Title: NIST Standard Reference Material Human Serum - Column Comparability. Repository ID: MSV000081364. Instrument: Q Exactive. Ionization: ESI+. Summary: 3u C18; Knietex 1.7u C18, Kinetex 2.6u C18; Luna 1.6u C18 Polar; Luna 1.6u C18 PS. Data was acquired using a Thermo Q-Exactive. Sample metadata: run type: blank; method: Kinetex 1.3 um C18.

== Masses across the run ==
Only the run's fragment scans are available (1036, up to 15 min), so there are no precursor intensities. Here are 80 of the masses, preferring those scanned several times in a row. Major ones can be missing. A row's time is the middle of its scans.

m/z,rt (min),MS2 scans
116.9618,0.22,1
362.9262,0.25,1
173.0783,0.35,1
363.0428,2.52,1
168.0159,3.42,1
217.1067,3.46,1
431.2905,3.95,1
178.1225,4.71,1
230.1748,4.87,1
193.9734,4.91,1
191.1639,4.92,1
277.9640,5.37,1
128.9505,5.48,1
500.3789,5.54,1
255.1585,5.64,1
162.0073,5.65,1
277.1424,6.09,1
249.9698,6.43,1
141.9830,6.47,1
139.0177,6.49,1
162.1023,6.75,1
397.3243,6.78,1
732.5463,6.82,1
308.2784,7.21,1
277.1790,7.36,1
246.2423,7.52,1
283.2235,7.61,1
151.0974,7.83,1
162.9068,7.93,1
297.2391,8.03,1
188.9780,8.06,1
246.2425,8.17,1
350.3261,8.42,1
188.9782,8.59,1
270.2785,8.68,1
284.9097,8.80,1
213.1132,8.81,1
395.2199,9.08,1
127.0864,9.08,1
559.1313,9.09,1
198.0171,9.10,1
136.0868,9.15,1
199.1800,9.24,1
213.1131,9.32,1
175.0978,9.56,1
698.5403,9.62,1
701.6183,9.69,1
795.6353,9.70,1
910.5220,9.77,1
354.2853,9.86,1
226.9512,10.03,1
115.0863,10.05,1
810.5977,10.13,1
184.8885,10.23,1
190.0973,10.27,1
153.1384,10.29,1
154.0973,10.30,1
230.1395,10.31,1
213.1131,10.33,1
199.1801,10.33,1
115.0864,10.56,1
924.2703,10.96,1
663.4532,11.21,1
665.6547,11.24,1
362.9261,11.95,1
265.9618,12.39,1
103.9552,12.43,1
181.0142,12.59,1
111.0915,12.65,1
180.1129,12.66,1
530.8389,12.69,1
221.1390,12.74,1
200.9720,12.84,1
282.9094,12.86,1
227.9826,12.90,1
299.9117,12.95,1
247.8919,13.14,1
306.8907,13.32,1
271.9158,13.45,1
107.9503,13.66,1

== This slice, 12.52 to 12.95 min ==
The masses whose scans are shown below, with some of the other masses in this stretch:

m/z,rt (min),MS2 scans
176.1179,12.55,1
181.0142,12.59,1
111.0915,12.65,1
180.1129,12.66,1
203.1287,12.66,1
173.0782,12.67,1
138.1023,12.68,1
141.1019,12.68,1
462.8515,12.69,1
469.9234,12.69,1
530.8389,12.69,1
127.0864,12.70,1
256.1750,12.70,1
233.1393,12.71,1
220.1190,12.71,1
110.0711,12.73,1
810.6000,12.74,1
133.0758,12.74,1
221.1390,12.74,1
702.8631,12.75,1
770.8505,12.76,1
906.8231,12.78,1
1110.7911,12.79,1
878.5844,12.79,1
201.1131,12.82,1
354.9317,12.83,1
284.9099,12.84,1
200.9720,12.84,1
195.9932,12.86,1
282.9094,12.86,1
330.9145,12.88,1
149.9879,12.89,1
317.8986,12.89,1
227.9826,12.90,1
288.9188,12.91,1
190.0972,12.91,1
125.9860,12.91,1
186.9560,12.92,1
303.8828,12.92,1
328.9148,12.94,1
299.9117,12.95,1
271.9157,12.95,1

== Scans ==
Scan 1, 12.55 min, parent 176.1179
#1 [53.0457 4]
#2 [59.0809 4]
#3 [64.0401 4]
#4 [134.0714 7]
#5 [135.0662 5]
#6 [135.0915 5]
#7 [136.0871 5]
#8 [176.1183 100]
The ion is C10H14N3+. (p = 0.94).
Peaks: 134.0714 C7H8N3+ (C3H6 lost); 135.0915 C8H11N2+ (C2H3N lost); 136.0871 C7H10N3+ (C3H4 lost); 176.1183 precursor

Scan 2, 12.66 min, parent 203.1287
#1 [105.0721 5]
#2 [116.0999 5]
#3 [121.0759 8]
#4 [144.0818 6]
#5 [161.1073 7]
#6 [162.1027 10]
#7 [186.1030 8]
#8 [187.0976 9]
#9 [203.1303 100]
The ion is C11H15N4+. (p = 0.99).
Peaks: 121.0759 C7H9N2+ (C4H6N2 lost); 161.1073 C10H13N2+ (CH2N2 lost); 162.1027 C9H12N3+ (C2H3N lost); 186.1030 C11H12N3+ (NH3 lost); 187.0976 C10H11N4+ (CH4 lost); 203.1303 precursor

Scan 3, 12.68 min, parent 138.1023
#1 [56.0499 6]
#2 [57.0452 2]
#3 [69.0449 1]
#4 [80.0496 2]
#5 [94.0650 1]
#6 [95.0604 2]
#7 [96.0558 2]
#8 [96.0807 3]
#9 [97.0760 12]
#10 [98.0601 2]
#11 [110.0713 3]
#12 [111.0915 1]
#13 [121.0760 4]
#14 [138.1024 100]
The ion is C7H12N3+. (p = 1.00).
Peaks: 56.0499 C3H6N+ (C4H6N2 lost); 57.0452 C2H5N2+ (C5H7N lost); 69.0449 C3H5N2+ (C4H7N lost); 80.0496 C5H6N+ (C2H6N2 lost); 94.0650 C6H8N+ (CH4N2 lost); 95.0604 C5H7N2+ (C2H5N lost); 96.0558 C4H6N3+ (C3H6 lost); 96.0807 C6H10N+ (CH2N2 lost); 97.0760 C5H9N2+ (C2H3N lost); 110.0713 C5H8N3+ (C2H4 lost); 111.0915 C6H11N2+ (HCN lost); 121.0760 C7H9N2+ (NH3 lost); 138.1024 precursor

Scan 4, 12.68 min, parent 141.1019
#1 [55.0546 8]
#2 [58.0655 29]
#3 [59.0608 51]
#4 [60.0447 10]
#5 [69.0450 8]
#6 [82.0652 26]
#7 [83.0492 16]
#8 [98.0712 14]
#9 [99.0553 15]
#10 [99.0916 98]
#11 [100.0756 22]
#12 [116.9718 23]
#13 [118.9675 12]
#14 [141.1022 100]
C7H13N2O+; most likely C7H12N2O as [M+H]+. No structure assigned. (p = 0.91).
Peaks: 55.0546 C4H7+ (C3H6N2O lost); 58.0655 C3H8N+ (C4H5NO lost); 59.0608 C2H7N2+ (C5H6O lost); 60.0447 C2H6NO+ (C5H7N lost); 69.0450 C3H5N2+ (C4H8O lost); 82.0652 C5H8N+ (C2H5NO lost); 83.0492 C5H7O+ (C2H6N2 lost); 99.0553 C4H7N2O+ (C3H6 lost); 99.0916 C5H11N2+ (C2H2O lost); 100.0756 C5H10NO+ (C2H3N lost); 141.1022 precursor
Candidates for C7H12N2O [M+H]+, with the chance of each: 0.13 4-ethyl-2-methyl-4,5-dihydro-1H-pyrimidin-6-one, CCC1CC(=O)NC(C)=N1; 0.87 other

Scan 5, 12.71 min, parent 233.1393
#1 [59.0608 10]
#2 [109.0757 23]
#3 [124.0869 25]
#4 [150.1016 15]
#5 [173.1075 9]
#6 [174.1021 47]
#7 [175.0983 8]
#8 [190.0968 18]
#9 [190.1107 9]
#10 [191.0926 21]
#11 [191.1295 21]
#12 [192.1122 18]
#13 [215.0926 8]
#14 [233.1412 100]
Ion formula probably C12H17N4O+. (p = 0.78).
Peaks: 59.0608 C2H7N2+; 109.0757 C6H9N2+; 124.0869 C6H10N3+; 150.1016 C8H12N3+ (C4H5NO lost); 173.1075 C11H13N2+ (CH4N2O lost); 174.1021 C10H12N3+ (C2H5NO lost); 175.0983 C9H11N4+ (C3H6O lost); 190.0968 C10H12N3O+ (C2H5N lost); 190.1107 C11H14N2O+•; 191.0926 C9H11N4O+ (C3H6 lost); 191.1295 C10H15N4+ (C2H2O lost); 192.1122 C10H14N3O+ (C2H3N lost); 233.1412 precursor

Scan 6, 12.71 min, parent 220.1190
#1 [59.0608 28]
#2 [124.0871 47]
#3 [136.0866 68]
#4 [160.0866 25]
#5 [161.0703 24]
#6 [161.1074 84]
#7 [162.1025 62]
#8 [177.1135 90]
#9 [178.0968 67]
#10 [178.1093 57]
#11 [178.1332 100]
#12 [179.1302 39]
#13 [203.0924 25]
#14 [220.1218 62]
Ion formula probably C10H14N5O+. The call may need more than this one scan. (p = 0.82).
Peaks: 59.0608 C2H7N2+; 124.0871 C6H10N3+ (C4H4N2O lost); 136.0866 C7H10N3+ (C3H4N2O lost); 160.0866 C9H10N3+ (CH4N2O lost); 161.0703 C9H9N2O+ (CH5N3 lost); 162.1025 C9H12N3+ (CH2N2O lost); 178.0968 C9H12N3O+ (CH2N2 lost); 178.1093 C8H12N5+ (C2H2O lost); 203.0924 C10H11N4O+ (NH3 lost); 220.1218 precursor

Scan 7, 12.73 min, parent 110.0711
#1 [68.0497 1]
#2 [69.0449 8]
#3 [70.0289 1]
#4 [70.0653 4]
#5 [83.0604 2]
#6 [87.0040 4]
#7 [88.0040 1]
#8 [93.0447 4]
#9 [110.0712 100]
The ion is C5H8N3+. (p = 1.00).
Peaks: 68.0497 C4H6N+ (CH2N2 lost); 69.0449 C3H5N2+ (C2H3N lost); 70.0653 C4H8N+ (CN2 lost); 83.0604 C4H7N2+ (HCN lost); 93.0447 C5H5N2+ (NH3 lost); 110.0712 precursor

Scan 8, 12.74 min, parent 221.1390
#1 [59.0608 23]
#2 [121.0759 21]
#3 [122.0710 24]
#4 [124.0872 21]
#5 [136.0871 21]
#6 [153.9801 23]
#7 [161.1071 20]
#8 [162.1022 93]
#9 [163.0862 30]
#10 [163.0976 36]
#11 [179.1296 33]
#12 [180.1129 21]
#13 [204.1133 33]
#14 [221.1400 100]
Ion formula probably C11H17N4O+. (p = 0.59).
Peaks: 59.0608 C2H7N2+; 121.0759 C7H9N2+; 122.0710 C6H8N3+ (C5H9NO lost); 124.0872 C6H10N3+ (C5H7NO lost); 136.0871 C7H10N3+ (C4H7NO lost); 161.1071 C10H13N2+ (CH4N2O lost); 162.1022 C9H12N3+ (C2H5NO lost); 163.0862 C9H11N2O+ (C2H6N2 lost); 163.0976 C8H11N4+ (C3H6O lost); 179.1296 C9H15N4+ (C2H2O lost); 180.1129 C9H14N3O+ (C2H3N lost); 204.1133 C11H14N3O+ (NH3 lost); 221.1400 precursor

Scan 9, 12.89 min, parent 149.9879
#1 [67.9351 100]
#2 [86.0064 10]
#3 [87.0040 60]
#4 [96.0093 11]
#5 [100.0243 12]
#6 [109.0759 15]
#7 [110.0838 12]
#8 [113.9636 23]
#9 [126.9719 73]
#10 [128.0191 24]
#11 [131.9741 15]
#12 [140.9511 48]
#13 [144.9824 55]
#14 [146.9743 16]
Reads as inorganic or metal-containing ion. (p = 0.80)

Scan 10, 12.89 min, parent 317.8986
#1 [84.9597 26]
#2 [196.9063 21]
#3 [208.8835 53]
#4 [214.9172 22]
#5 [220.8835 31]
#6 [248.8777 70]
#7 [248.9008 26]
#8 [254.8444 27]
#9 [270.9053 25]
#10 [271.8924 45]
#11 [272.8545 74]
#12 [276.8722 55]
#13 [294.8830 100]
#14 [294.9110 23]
Reads as inorganic or metal-containing ion. (p = 0.80)

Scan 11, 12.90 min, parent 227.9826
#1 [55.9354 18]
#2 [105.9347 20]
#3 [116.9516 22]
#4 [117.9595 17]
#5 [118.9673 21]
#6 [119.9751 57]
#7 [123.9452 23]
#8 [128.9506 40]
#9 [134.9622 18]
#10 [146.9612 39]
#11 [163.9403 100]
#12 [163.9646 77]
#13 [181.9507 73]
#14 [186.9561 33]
Reads as inorganic or metal-containing ion. (p = 0.80)

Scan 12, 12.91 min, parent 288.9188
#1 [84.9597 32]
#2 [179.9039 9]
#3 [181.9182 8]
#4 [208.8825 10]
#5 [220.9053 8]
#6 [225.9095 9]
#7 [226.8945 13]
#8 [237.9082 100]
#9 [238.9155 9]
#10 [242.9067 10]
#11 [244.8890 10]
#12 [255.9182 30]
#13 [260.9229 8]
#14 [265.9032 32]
Reads as inorganic or metal-containing ion. (p = 0.80)

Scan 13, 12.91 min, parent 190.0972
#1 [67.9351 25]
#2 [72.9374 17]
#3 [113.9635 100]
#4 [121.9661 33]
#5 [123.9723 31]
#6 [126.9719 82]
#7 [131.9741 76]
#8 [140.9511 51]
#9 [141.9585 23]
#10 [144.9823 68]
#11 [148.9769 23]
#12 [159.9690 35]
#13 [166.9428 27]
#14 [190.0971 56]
Reads as inorganic or metal-containing ion. (p = 0.80)

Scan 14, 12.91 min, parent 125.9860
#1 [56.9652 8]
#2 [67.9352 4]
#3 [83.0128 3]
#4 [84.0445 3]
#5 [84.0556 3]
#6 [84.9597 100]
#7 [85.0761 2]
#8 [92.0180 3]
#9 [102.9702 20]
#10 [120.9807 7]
Likely calcium adduct ion: CaC3H4NO2+. (p = 0.65)

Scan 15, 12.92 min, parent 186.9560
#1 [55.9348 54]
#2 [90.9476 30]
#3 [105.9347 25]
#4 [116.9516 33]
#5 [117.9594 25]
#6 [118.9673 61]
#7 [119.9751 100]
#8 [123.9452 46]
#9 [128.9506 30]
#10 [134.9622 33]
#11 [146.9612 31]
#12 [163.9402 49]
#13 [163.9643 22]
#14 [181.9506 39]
Reads as inorganic or metal-containing ion. (p = 0.80)

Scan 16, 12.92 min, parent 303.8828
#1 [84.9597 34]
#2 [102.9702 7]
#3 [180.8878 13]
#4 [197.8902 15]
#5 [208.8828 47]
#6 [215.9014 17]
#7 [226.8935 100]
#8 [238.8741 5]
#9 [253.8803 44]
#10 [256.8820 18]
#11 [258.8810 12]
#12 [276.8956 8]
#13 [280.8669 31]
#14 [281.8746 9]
Reads as inorganic or metal-containing ion. (p = 0.80)

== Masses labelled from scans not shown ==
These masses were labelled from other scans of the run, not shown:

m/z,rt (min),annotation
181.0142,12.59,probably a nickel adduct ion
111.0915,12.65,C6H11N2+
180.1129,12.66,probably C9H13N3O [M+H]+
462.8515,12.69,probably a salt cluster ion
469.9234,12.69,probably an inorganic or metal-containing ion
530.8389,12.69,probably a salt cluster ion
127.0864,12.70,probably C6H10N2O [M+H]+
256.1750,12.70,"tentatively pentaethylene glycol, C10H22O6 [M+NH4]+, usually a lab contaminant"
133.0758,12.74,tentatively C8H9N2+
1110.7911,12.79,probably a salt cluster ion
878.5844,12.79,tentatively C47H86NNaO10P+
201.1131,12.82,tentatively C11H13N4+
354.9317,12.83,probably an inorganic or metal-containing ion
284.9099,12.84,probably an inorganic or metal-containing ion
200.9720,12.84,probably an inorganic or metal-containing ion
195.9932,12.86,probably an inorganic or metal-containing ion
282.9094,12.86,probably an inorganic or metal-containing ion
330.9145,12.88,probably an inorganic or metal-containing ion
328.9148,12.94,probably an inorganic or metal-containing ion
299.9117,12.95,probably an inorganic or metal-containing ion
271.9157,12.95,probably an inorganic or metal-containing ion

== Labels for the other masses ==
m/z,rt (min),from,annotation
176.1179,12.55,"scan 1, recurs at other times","C10H14N3+ (perhaps background, or a peak's tail)"
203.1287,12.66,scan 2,C11H15N4+
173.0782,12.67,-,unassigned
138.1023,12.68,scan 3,C7H12N3+
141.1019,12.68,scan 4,probably C7H12N2O [M+H]+
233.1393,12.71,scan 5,tentatively C12H17N4O+
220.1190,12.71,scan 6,tentatively C10H14N5O+
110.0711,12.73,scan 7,C5H8N3+
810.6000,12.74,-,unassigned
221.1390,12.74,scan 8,tentatively C11H17N4O+
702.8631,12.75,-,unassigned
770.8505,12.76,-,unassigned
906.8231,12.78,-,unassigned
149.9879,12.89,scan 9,probably an inorganic or metal-containing ion
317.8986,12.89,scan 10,probably an inorganic or metal-containing ion
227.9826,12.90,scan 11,probably an inorganic or metal-containing ion
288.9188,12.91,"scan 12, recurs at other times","probably an inorganic or metal-containing ion (perhaps background, or a peak's tail)"
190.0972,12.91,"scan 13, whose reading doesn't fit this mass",unassigned
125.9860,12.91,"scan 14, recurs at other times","probably a calcium adduct ion (perhaps background, or a peak's tail)"
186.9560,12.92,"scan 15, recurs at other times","probably an inorganic or metal-containing ion (perhaps background, or a peak's tail)"
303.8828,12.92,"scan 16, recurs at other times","probably an inorganic or metal-containing ion (perhaps background, or a peak's tail)"